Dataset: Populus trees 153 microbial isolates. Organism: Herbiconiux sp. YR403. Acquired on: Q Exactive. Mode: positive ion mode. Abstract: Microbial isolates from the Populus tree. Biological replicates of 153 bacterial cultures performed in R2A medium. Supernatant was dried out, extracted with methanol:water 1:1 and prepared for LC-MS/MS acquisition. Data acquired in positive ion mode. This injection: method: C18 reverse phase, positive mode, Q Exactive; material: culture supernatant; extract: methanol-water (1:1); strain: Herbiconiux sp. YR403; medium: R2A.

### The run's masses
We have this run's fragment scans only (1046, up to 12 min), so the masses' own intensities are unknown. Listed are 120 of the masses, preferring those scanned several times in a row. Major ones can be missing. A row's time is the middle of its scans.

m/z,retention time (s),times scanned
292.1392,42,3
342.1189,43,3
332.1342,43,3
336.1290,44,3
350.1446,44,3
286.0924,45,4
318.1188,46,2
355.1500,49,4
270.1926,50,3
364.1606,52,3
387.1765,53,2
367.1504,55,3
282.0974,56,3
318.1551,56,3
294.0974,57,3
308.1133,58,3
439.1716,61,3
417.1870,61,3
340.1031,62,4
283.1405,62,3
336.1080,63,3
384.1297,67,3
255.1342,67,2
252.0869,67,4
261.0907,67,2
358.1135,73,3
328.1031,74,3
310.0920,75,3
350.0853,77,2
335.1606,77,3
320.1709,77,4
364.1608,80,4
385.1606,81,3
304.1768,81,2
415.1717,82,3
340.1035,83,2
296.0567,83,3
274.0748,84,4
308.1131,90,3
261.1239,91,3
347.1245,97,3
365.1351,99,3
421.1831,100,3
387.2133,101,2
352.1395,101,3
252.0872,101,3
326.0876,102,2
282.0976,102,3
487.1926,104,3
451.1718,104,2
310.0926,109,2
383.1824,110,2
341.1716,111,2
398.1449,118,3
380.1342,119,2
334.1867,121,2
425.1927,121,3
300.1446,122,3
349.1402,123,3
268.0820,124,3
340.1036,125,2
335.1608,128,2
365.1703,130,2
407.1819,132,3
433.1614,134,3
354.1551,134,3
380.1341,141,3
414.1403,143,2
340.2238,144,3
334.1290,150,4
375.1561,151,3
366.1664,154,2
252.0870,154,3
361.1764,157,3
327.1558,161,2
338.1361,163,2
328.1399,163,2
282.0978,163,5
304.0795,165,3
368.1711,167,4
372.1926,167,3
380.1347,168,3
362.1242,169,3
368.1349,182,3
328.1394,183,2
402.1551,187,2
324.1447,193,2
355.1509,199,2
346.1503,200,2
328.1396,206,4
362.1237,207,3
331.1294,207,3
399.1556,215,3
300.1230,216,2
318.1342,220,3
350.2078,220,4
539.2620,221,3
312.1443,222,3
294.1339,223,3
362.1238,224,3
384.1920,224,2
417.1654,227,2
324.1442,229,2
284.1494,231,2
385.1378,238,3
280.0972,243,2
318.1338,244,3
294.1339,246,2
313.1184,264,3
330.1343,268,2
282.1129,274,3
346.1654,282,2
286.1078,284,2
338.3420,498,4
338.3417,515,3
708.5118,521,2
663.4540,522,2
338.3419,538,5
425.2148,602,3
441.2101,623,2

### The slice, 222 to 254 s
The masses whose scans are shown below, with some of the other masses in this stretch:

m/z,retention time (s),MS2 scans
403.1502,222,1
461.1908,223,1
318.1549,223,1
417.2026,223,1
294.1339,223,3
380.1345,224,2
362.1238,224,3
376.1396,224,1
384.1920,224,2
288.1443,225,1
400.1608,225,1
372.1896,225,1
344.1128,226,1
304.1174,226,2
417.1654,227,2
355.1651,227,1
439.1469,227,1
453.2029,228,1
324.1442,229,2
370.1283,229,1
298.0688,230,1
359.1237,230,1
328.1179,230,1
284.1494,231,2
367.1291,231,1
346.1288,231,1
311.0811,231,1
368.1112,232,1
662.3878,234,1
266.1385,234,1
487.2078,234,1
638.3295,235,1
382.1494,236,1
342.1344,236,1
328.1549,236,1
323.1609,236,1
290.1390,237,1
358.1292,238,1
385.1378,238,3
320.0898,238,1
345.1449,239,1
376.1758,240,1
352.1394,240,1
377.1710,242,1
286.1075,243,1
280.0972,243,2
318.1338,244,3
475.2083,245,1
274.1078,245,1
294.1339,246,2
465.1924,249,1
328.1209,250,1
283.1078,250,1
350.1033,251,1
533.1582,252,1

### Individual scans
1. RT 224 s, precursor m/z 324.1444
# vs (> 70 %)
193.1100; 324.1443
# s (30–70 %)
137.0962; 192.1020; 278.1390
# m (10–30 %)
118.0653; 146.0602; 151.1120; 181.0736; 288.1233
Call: Likely formula C16H21NO6 ([M+H]+, ion C16H22NO6+). Confidence 0.83.
Fragment ions:
324.1443 = C16H22NO6+ precursor
288.1233 = C16H18NO4+ (loss of 2 H2O)
278.1390 = C15H20NO4+ (loss of CH2O2)
193.1100 = C11H15NO2+•
192.1020 = C11H14NO2+
181.0736 = C9H11NO3+•
151.1120 = C10H15O+
146.0602 = C9H8NO+
137.0962 = C9H13O+
118.0653 = C8H8N+

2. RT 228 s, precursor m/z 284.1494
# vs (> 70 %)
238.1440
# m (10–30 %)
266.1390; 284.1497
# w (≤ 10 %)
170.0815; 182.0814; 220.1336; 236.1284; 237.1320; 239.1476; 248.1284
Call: Likely formula C14H21NO5 ([M+H]+, ion C14H22NO5+). Confidence 0.84.
Chance of each structure for C14H21NO5 [M+H]+:
CCCCCCC1=C(C)C(=O)N(C(CO)C(=O)O)C1=O: 0.35
not listed: 0.65
Fragment ions:
284.1497 = C14H22NO5+ precursor
266.1390 = C14H20NO4+ (loss of H2O)
248.1284 = C14H18NO3+ (loss of 2 H2O)
238.1440 = C13H20NO3+ (loss of CH2O2)

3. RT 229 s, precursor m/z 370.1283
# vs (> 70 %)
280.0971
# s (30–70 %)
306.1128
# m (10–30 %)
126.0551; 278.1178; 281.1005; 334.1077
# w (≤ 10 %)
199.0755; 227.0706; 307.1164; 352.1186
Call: Likely formula C20H19NO6 ([M+H]+, ion C20H20NO6+). Confidence 0.91.
Fragment ions:
352.1186 = C20H18NO5+ (loss of H2O)
334.1077 = C20H16NO4+ (loss of 2 H2O)
306.1128 = C19H16NO3+ (loss of CH2O2 + H2O)
280.0971 = C17H14NO3+ (loss of C3H6O3)
278.1178 = C18H16NO2+ (loss of C2H4O4)
227.0706 = C14H11O3+
199.0755 = C13H11O2+

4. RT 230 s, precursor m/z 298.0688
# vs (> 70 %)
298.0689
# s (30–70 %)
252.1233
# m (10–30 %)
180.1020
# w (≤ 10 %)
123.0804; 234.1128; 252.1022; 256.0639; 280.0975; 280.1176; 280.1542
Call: Small ions: 123.0804 C8H11O+. Formula: undetermined. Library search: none.

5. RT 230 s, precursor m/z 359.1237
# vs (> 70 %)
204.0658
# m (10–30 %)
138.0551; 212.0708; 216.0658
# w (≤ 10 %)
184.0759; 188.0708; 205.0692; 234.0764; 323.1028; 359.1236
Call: Likely formula C18H18N2O6 ([M+H]+, ion C18H19N2O6+). Confidence 0.73.
Fragment ions:
359.1236 = C18H19N2O6+ precursor
323.1028 = C18H15N2O4+ (loss of 2 H2O)
234.0764 = C12H12NO4+
216.0658 = C12H10NO3+
212.0708 = C13H10NO2+
204.0658 = C11H10NO3+
184.0759 = C12H10NO+
138.0551 = C7H8NO2+

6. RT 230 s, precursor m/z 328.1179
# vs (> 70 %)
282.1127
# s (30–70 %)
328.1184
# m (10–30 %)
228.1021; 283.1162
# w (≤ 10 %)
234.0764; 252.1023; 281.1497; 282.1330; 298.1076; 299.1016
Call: Ion formula probably C18H18NO5+. Confidence 0.54.
Fragment ions:
328.1184 = C18H18NO5+ precursor
298.1076 = C17H16NO4+ (loss of CH2O)
282.1127 = C17H16NO3+ (loss of CH2O2)
252.1023 = C16H14NO2+ (loss of C2H4O3)
234.0764 = C12H12NO4+ (loss of C6H6O)
228.1021 = C14H14NO2+

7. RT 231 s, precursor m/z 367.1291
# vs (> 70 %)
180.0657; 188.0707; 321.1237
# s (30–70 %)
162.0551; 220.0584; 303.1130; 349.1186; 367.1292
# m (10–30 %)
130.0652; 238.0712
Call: Likely formula C20H18N2O5 ([M+H]+, ion C20H19N2O5+). Confidence 0.91.
Fragment ions:
367.1292 = C20H19N2O5+ precursor
349.1186 = C20H17N2O4+ (loss of H2O)
321.1237 = C19H17N2O3+ (loss of CH2O2)
303.1130 = C19H15N2O2+ (loss of CH2O2 + H2O)
238.0712 = C11H12NO5+
188.0707 = C11H10NO2+
180.0657 = C9H10NO3+
162.0551 = C9H8NO2+
130.0652 = C9H8N+

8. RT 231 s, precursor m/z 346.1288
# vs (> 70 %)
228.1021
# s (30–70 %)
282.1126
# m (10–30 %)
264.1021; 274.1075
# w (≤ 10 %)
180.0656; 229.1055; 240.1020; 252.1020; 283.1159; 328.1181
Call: Likely formula C18H19NO6 ([M+H]+, ion C18H20NO6+). Confidence 0.99.
Fragment ions:
328.1181 = C18H18NO5+ (loss of H2O)
282.1126 = C17H16NO3+ (loss of CH2O2 + H2O)
274.1075 = C15H16NO4+ (loss of C3H4O2)
264.1021 = C17H14NO2+
252.1020 = C16H14NO2+ (loss of C2H6O4)
228.1021 = C14H14NO2+
180.0656 = C9H10NO3+

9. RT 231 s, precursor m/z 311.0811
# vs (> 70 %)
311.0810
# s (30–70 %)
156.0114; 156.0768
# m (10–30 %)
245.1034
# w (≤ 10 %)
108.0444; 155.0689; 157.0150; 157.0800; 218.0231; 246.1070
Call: [M+H]+, C12H14N4O4S, COc1cc(NS(=O)(=O)c2ccc(N)cc2)nc(OC)n1, Sulfadimethoxine [level 2].
Fragment ions:
311.0810 = C12H15N4O4S+ precursor
245.1034 = C12H13N4O2+ (loss of H2O2S)
218.0231 = C6H8N3O4S+ (loss of C6H7N)
156.0768 = C6H10N3O2+
156.0114 = C6H6NO2S+
108.0444 = C6H6NO+

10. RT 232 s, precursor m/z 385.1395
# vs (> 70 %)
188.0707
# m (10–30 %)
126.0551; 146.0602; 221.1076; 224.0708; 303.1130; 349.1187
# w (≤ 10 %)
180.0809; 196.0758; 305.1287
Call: Likely formula C20H20N2O6 ([M+H]+, ion C20H21N2O6+). Confidence 0.99.
Fragment ions:
349.1187 = C20H17N2O4+ (loss of 2 H2O)
305.1287 = C19H17N2O2+ (loss of CH4O4)
303.1130 = C19H15N2O2+
224.0708 = C14H10NO2+
221.1076 = C15H13N2+
196.0758 = C13H10NO+
188.0707 = C11H10NO2+
180.0809 = C13H10N+
146.0602 = C9H8NO+

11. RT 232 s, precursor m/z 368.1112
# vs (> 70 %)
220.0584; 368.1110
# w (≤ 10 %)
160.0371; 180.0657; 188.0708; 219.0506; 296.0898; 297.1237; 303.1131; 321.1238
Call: Comes out with scan 8, and the two masses fit one molecule, C18H19NO6, as [M+H]+ there and [M+Na]+ here. The ion is then C18H19NNaO6+.
Fragment ions:
368.1110 = C18H19NNaO6+ precursor
296.0898 = C15H15NNaO4+ (loss of C3H4O2)
220.0584 = C9H11NNaO4+
219.0506 = C9H10NNaO4+•
188.0708 = C11H10NO2+
180.0657 = C9H10NO3+
160.0371 = C7H7NNaO2+

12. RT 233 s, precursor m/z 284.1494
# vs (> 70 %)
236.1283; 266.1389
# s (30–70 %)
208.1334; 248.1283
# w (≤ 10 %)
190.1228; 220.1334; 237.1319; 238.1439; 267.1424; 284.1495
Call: Likely formula C14H21NO5 ([M+H]+, ion C14H22NO5+). Confidence 0.95.
Fragment ions:
284.1495 = C14H22NO5+ precursor
266.1389 = C14H20NO4+ (loss of H2O)
248.1283 = C14H18NO3+ (loss of 2 H2O)
238.1439 = C13H20NO3+ (loss of CH2O2)
236.1283 = C13H18NO3+ (loss of CH4O2)
220.1334 = C13H18NO2+ (loss of CH2O2 + H2O)
208.1334 = C12H18NO2+ (loss of C2H4O3)
190.1228 = C12H16NO+ (loss of C2H6O4)

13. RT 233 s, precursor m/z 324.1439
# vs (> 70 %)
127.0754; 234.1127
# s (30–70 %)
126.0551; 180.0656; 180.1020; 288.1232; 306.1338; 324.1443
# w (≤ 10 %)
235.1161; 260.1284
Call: Likely formula C16H21NO6 ([M+H]+, ion C16H22NO6+). Confidence 0.83.
Fragment ions:
324.1443 = C16H22NO6+ precursor
306.1338 = C16H20NO5+ (loss of H2O)
288.1232 = C16H18NO4+ (loss of 2 H2O)
260.1284 = C15H18NO3+ (loss of CH2O2 + H2O)
234.1127 = C13H16NO3+ (loss of C3H6O3)
180.1020 = C10H14NO2+
180.0656 = C9H10NO3+
127.0754 = C7H11O2+

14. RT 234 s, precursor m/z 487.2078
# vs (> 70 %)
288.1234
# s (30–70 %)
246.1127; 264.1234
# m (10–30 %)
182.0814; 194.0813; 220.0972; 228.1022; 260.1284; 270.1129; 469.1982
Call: Ion formula probably C25H31N2O8+. Confidence 0.82.
Fragment ions:
469.1982 = C25H29N2O7+ (loss of H2O)
288.1234 = C16H18NO4+
270.1129 = C16H16NO3+
264.1234 = C14H18NO4+
260.1284 = C15H18NO3+
246.1127 = C14H16NO3+
228.1022 = C14H14NO2+
220.0972 = C12H14NO3+
194.0813 = C10H12NO3+
182.0814 = C9H12NO3+

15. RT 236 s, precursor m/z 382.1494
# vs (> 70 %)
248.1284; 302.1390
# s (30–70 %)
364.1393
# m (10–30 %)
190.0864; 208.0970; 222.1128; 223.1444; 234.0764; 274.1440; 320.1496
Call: Likely formula C18H23NO8 ([M+H]+, ion C18H24NO8+). Confidence 0.97.
Fragment ions:
364.1393 = C18H22NO7+ (loss of H2O)
320.1496 = C17H22NO5+ (loss of CH2O3)
302.1390 = C17H20NO4+ (loss of CH4O4)
274.1440 = C16H20NO3+
248.1284 = C14H18NO3+
234.0764 = C12H12NO4+
222.1128 = C12H16NO3+
208.0970 = C11H14NO3+
190.0864 = C11H12NO2+

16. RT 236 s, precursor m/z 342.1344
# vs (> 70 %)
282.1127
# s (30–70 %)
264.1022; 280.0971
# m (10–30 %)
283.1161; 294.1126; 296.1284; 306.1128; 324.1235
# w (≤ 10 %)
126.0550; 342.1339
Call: Composition C19H20NO5+; not identified further. Confidence 0.96.
Fragment ions:
342.1339 = C19H20NO5+ precursor
324.1235 = C19H18NO4+ (loss of H2O)
306.1128 = C19H16NO3+ (loss of 2 H2O)
296.1284 = C18H18NO3+ (loss of CH2O2)
294.1126 = C18H16NO3+ (loss of CH4O2)
282.1127 = C17H16NO3+ (loss of C2H4O2)
280.0971 = C17H14NO3+ (loss of C2H6O2)
264.1022 = C17H14NO2+ (loss of C2H6O3)

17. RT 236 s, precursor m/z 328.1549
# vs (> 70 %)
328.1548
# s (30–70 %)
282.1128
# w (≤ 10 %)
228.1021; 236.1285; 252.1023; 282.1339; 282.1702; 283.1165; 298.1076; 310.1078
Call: Likely formula C19H21NO4 ([M+H]+, ion C19H22NO4+). Confidence 0.79.
Fragment ions:
328.1548 = C19H22NO4+ precursor
298.1076 = C17H16NO4+ (loss of C2H6)
282.1128 = C17H16NO3+ (loss of C2H6O)
252.1023 = C16H14NO2+ (loss of C3H8O2)
228.1021 = C14H14NO2+

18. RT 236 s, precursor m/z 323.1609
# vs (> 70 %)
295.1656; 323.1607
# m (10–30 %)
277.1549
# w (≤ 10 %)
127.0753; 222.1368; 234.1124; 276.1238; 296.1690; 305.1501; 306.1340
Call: Ion formula probably C16H23N2O5+. Confidence 0.83.
Fragment ions:
323.1607 = C16H23N2O5+ precursor
295.1656 = C15H23N2O4+ (loss of CO)
277.1549 = C15H21N2O3+ (loss of CH2O2)

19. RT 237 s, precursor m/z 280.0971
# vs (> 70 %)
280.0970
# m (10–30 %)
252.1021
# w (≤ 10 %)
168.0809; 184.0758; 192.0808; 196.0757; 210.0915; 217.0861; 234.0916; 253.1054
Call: Composition C17H14NO3+; not identified further. Confidence 0.99.
Fragment ions:
280.0970 = C17H14NO3+ precursor
252.1021 = C16H14NO2+ (loss of CO)
234.0916 = C16H12NO+ (loss of CH2O2)
210.0915 = C14H12NO+ (loss of C3H2O2)
196.0757 = C13H10NO+ (loss of C4H4O2)
192.0808 = C14H10N+ (loss of C3H4O3)
184.0758 = C12H10NO+ (loss of C5H4O2)
168.0809 = C12H10N+

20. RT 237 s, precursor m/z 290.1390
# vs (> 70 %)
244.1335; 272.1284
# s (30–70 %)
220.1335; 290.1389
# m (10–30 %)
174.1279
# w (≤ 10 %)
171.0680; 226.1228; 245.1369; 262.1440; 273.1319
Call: Likely formula C16H19NO4 ([M+H]+, ion C16H20NO4+). Confidence 0.86.
Fragment ions:
290.1389 = C16H20NO4+ precursor
272.1284 = C16H18NO3+ (loss of H2O)
262.1440 = C15H20NO3+ (loss of CO)
244.1335 = C15H18NO2+ (loss of CH2O2)
226.1228 = C15H16NO+ (loss of CH2O2 + H2O)
220.1335 = C13H18NO2+ (loss of C3H2O2)
174.1279 = C12H16N+

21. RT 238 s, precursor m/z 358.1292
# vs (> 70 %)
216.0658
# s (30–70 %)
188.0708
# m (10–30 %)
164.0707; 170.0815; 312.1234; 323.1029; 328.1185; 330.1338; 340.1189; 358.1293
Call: Ion formula probably C19H20NO6+. Confidence 0.89.
Fragment ions:
358.1293 = C19H20NO6+ precursor
340.1189 = C19H18NO5+ (loss of H2O)
330.1338 = C18H20NO5+ (loss of CO)
328.1185 = C18H18NO5+ (loss of CH2O)
312.1234 = C18H18NO4+ (loss of CH2O2)
216.0658 = C12H10NO3+
188.0708 = C11H10NO2+
170.0815 = C8H12NO3+
164.0707 = C9H10NO2+

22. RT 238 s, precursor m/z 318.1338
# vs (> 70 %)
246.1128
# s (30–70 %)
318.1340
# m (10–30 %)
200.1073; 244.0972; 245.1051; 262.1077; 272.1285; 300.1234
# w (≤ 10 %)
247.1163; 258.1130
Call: Likely formula C17H19NO5 ([M+H]+, ion C17H20NO5+). Confidence 0.88.
Fragment ions:
318.1340 = C17H20NO5+ precursor
300.1234 = C17H18NO4+ (loss of H2O)
272.1285 = C16H18NO3+ (loss of CH2O2)
262.1077 = C14H16NO4+ (loss of C3H4O)
258.1130 = C15H16NO3+ (loss of C2H4O2)
246.1128 = C14H16NO3+ (loss of C3H4O2)
245.1051 = C14H15NO3+•
244.0972 = C14H14NO3+ (loss of C3H6O2)
200.1073 = C13H14NO+

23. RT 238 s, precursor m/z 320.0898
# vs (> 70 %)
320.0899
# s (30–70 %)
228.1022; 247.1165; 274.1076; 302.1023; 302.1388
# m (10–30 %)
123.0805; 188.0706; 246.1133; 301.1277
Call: Small ions: 123.0805 C8H11O+. Formula: undetermined. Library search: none.

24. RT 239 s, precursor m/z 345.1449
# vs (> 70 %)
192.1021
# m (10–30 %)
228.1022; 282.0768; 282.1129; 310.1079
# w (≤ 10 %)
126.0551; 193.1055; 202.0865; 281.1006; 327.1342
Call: Likely formula C18H20N2O5 ([M+H]+, ion C18H21N2O5+). Confidence 0.82.
Fragment ions:
327.1342 = C18H19N2O4+ (loss of H2O)
310.1079 = C18H16NO4+ (loss of H2O + NH3)
282.1129 = C17H16NO3+ (loss of CH5NO2)
282.0768 = C16H12NO4+
228.1022 = C14H14NO2+
202.0865 = C12H12NO2+
192.1021 = C11H14NO2+

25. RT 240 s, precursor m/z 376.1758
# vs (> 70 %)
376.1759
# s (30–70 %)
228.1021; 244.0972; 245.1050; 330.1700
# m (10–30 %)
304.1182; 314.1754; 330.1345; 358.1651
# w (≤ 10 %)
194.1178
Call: Likely formula C20H25NO6 ([M+H]+, ion C20H26NO6+). Confidence 0.83.
Chance of each structure for C20H25NO6 [M+H]+:
CNc1cc(O)c2c(c1)C=CCC(O)C(O)C(=O)C=CC(C)C(C)OC2=O: 0.13
not listed: 0.87
Fragment ions:
376.1759 = C20H26NO6+ precursor
358.1651 = C20H24NO5+ (loss of H2O)
330.1700 = C19H24NO4+ (loss of CH2O2)
330.1345 = C18H20NO5+ (loss of C2H6O)
314.1754 = C19H24NO3+ (loss of CH2O3)
304.1182 = C16H18NO5+ (loss of C4H8O)
245.1050 = C14H15NO3+•
244.0972 = C14H14NO3+
228.1021 = C14H14NO2+
194.1178 = C11H16NO2+

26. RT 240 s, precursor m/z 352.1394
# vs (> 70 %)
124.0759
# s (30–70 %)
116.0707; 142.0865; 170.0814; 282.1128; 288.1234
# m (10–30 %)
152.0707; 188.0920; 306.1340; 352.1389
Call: Likely formula C17H21NO7 ([M+H]+, ion C17H22NO7+). Confidence 0.92.
Fragment ions:
352.1389 = C17H22NO7+ precursor
306.1340 = C16H20NO5+ (loss of CH2O2)
288.1234 = C16H18NO4+ (loss of CH2O2 + H2O)
188.0920 = C8H14NO4+
170.0814 = C8H12NO3+
152.0707 = C8H10NO2+
142.0865 = C7H12NO2+
124.0759 = C7H10NO+
116.0707 = C5H10NO2+

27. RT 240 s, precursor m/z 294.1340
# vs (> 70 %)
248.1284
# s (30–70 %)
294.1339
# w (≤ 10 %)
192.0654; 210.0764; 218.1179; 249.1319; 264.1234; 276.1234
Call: Likely formula C15H19NO5 ([M+H]+, ion C15H20NO5+). Confidence 0.92. Class: Carboxylic acids and derivatives.
Fragment ions:
294.1339 = C15H20NO5+ precursor
276.1234 = C15H18NO4+ (loss of H2O)
264.1234 = C14H18NO4+ (loss of CH2O)
248.1284 = C14H18NO3+ (loss of CH2O2)
218.1179 = C13H16NO2+ (loss of C2H4O3)
210.0764 = C10H12NO4+ (loss of C5H8O)

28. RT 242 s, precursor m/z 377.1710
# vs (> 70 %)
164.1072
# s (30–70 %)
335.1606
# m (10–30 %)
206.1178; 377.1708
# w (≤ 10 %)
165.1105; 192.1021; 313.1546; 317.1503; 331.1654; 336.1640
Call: Likely formula C19H24N2O6 ([M+H]+, ion C19H25N2O6+). Confidence 0.97.
Fragment ions:
377.1708 = C19H25N2O6+ precursor
335.1606 = C17H23N2O5+ (loss of C2H2O)
206.1178 = C12H16NO2+
192.1021 = C11H14NO2+
164.1072 = C10H14NO+

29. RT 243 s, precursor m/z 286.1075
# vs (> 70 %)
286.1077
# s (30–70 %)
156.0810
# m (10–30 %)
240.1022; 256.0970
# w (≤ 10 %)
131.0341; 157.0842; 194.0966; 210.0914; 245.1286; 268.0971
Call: Likely formula C16H15NO4 ([M+H]+, ion C16H16NO4+). Confidence 0.92.
Fragment ions:
286.1077 = C16H16NO4+ precursor
268.0971 = C16H14NO3+ (loss of H2O)
256.0970 = C15H14NO3+ (loss of CH2O)
240.1022 = C15H14NO2+ (loss of CH2O2)
210.0914 = C14H12NO+ (loss of C2H4O3)
194.0966 = C14H12N+ (loss of C2H4O4)
156.0810 = C11H10N+
131.0341 = C5H7O4+

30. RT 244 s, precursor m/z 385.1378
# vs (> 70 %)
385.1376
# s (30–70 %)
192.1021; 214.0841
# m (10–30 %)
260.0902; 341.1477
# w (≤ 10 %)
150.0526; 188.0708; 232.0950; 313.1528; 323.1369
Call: Losses from the precursor: CO2 to 341.1477. Formula: undetermined. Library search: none.

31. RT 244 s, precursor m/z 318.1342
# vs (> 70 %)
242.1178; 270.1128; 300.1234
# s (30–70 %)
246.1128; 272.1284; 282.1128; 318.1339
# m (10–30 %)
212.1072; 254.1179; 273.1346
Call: Likely formula C17H19NO5 ([M+H]+, ion C17H20NO5+). Confidence 0.90.
Fragment ions:
318.1339 = C17H20NO5+ precursor
300.1234 = C17H18NO4+ (loss of H2O)
282.1128 = C17H16NO3+ (loss of 2 H2O)
272.1284 = C16H18NO3+ (loss of CH2O2)
270.1128 = C16H16NO3+ (loss of CH4O2)
254.1179 = C16H16NO2+ (loss of CH2O2 + H2O)
246.1128 = C14H16NO3+ (loss of C3H4O2)
242.1178 = C15H16NO2+ (loss of C2H4O3)
212.1072 = C14H14NO+

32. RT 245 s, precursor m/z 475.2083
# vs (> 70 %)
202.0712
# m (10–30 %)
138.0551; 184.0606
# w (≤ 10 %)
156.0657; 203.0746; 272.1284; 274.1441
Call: Tentative formulas, best first: C24H31N2O8+, score 0.76. Top candidate: [M+H]+ of C24H30N2O8. Under C24H31N2O8+: assigned product ions: 274.1441 C16H20NO3+, 272.1284 C16H18NO3+, 202.0712 C8H12NO5+, 184.0606 C8H10NO4+, 156.0657 C7H10NO3+, 138.0551 C7H8NO2+. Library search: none.

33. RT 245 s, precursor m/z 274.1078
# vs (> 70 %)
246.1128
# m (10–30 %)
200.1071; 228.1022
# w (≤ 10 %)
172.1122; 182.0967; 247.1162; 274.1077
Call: Composition C15H16NO4+; not identified further. Confidence 0.99.
Fragment ions:
274.1077 = C15H16NO4+ precursor
246.1128 = C14H16NO3+ (loss of CO)
228.1022 = C14H14NO2+ (loss of CH2O2)
200.1071 = C13H14NO+ (loss of C2H2O3)

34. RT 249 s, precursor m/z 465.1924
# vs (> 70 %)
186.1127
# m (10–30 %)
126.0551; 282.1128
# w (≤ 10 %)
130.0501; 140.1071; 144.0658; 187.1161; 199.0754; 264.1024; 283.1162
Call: Small ions: 140.1071 C8H14NO+. Formula: undetermined. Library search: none.

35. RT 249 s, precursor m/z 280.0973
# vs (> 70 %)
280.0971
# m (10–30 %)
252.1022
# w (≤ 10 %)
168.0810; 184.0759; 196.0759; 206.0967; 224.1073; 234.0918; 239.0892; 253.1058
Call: Likely formula C17H13NO3 ([M+H]+, ion C17H14NO3+). Confidence 0.82.
Fragment ions:
280.0971 = C17H14NO3+ precursor
252.1022 = C16H14NO2+ (loss of CO)
234.0918 = C16H12NO+ (loss of CH2O2)
224.1073 = C15H14NO+ (loss of C2O2)
206.0967 = C15H12N+ (loss of C2H2O3)
196.0759 = C13H10NO+ (loss of C4H4O2)
184.0759 = C12H10NO+ (loss of C5H4O2)
168.0810 = C12H10N+

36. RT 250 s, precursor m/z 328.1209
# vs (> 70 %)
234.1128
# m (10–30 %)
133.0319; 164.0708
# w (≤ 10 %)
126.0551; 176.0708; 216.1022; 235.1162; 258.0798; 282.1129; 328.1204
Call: Tentative formulas, best first: C15H22NO5S+, score 0.89. Top candidate: [M+H]+ of C15H21NO5S. Under C15H22NO5S+: assigned ions: 234.1128 C13H16NO3+, 176.0708 C10H10NO2+, 164.0708 C9H10NO2+, 133.0319 C5H9O2S+. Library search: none.

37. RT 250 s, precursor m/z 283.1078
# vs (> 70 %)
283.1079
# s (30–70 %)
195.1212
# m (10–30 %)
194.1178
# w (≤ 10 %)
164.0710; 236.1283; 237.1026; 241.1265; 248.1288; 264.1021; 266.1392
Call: Losses from the precursor: CH2O2 to 237.1026. Formula: undetermined. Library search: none.

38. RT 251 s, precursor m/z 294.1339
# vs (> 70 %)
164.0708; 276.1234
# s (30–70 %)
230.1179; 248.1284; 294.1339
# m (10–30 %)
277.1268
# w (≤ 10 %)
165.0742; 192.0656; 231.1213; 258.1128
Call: Likely formula C15H19NO5 ([M+H]+, ion C15H20NO5+). Confidence 0.92.
Chance of each structure for C15H19NO5 [M+H]+:
Obscurolide-C2, CC(O)C=CC(O)C(CC(=O)O)Nc1ccc(C=O)cc1: 0.32
Psganpene D, CC1=C(CC2(C)C(C=O)=CC(O)C(O)C2C)C(=O)NC1=O: 0.03
not listed: 0.65
Fragment ions:
294.1339 = C15H20NO5+ precursor
276.1234 = C15H18NO4+ (loss of H2O)
258.1128 = C15H16NO3+ (loss of 2 H2O)
248.1284 = C14H18NO3+ (loss of CH2O2)
230.1179 = C14H16NO2+ (loss of CH2O2 + H2O)
192.0656 = C10H10NO3+
164.0708 = C9H10NO2+

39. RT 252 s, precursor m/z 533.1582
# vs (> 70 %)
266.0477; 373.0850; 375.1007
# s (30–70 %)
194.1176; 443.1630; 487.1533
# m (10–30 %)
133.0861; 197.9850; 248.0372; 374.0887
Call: Losses from the precursor: CH2O2 to 487.1533. Small ions: 133.0861 C6H13O3+. Often a marker: 133.0861 (polyethylene glycol unit); isomers are possible. Tentative formulas, best first: C25H29N2O9S+, score 0.22. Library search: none.

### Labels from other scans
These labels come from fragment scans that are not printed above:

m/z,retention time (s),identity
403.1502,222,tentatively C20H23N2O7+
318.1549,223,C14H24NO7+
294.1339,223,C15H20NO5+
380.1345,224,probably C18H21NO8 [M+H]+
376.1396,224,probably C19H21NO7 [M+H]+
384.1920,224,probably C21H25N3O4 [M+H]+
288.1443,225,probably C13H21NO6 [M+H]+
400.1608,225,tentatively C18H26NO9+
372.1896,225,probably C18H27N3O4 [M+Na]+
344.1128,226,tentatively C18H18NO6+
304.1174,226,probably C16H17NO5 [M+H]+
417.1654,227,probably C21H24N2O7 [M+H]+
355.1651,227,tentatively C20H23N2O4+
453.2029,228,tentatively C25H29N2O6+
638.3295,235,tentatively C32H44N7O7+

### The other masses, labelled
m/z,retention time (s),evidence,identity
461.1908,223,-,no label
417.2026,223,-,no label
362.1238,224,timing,probably [M+H-H2O]+ of the molecule that gives 380.1345 (C18H21NO8)
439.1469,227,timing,probably [M+Na]+ of the molecule that gives 417.1654 (C21H24N2O7)
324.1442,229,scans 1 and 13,probably C16H21NO6 [M+H]+
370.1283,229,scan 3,probably C20H19NO6 [M+H]+
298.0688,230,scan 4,no label
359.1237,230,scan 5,probably C18H18N2O6 [M+H]+
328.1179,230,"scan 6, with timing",probably [M+H-H2O]+ of the molecule that gives 346.1288 (C18H19NO6)
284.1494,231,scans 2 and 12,probably C14H21NO5 [M+H]+
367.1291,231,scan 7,probably C20H18N2O5 [M+H]+
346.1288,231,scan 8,probably C18H19NO6 [M+H]+
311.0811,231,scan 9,"putatively Sulfadimethoxine, C12H14N4O4S [M+H]+, often an added standard"
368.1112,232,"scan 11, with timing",probably [M+Na]+ of the molecule that gives 346.1288 (C18H19NO6)
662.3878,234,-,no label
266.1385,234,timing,probably [M+H-H2O]+ of the molecule that gives 284.1494 (C14H21NO5)
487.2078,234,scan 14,tentatively C25H31N2O8+
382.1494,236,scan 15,probably C18H23NO8 [M+H]+
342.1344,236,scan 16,C19H20NO5+
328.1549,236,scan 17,probably C19H21NO4 [M+H]+
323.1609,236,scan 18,tentatively C16H23N2O5+
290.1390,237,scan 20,probably C16H19NO4 [M+H]+
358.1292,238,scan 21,tentatively C19H20NO6+
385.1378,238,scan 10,probably C20H20N2O6 [M+H]+
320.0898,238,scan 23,no label
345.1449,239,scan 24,probably C18H20N2O5 [M+H]+
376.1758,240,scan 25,probably C20H25NO6 [M+H]+
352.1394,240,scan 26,probably C17H21NO7 [M+H]+
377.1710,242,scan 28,probably C19H24N2O6 [M+H]+
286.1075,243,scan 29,probably C16H15NO4 [M+H]+
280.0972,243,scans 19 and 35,probably C17H13NO3 [M+H]+
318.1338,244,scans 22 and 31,probably C17H19NO5 [M+H]+
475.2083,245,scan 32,no label
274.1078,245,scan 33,C15H16NO4+
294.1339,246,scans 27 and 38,probably C15H19NO5 [M+H]+
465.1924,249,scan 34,no label
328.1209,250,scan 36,no label
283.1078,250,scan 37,no label
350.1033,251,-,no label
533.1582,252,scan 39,no label

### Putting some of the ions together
- At 224 s, 2 masses probably come from one molecule, C18H21NO8: 380.1345 [M+H]+ and 362.1238 [M+H-H2O]+.
- At 227 s, 2 masses probably come from one molecule, C21H24N2O7: 417.1654 [M+H]+ and 439.1469 [M+Na]+.
- At 231 s, 2 masses probably come from one molecule, C14H21NO5: 284.1494 [M+H]+ and 266.1385 [M+H-H2O]+.
- At 231 s, 3 masses probably come from one molecule, C18H19NO6: 346.1288 [M+H]+, 368.1112 [M+Na]+ and 328.1179 [M+H-H2O]+.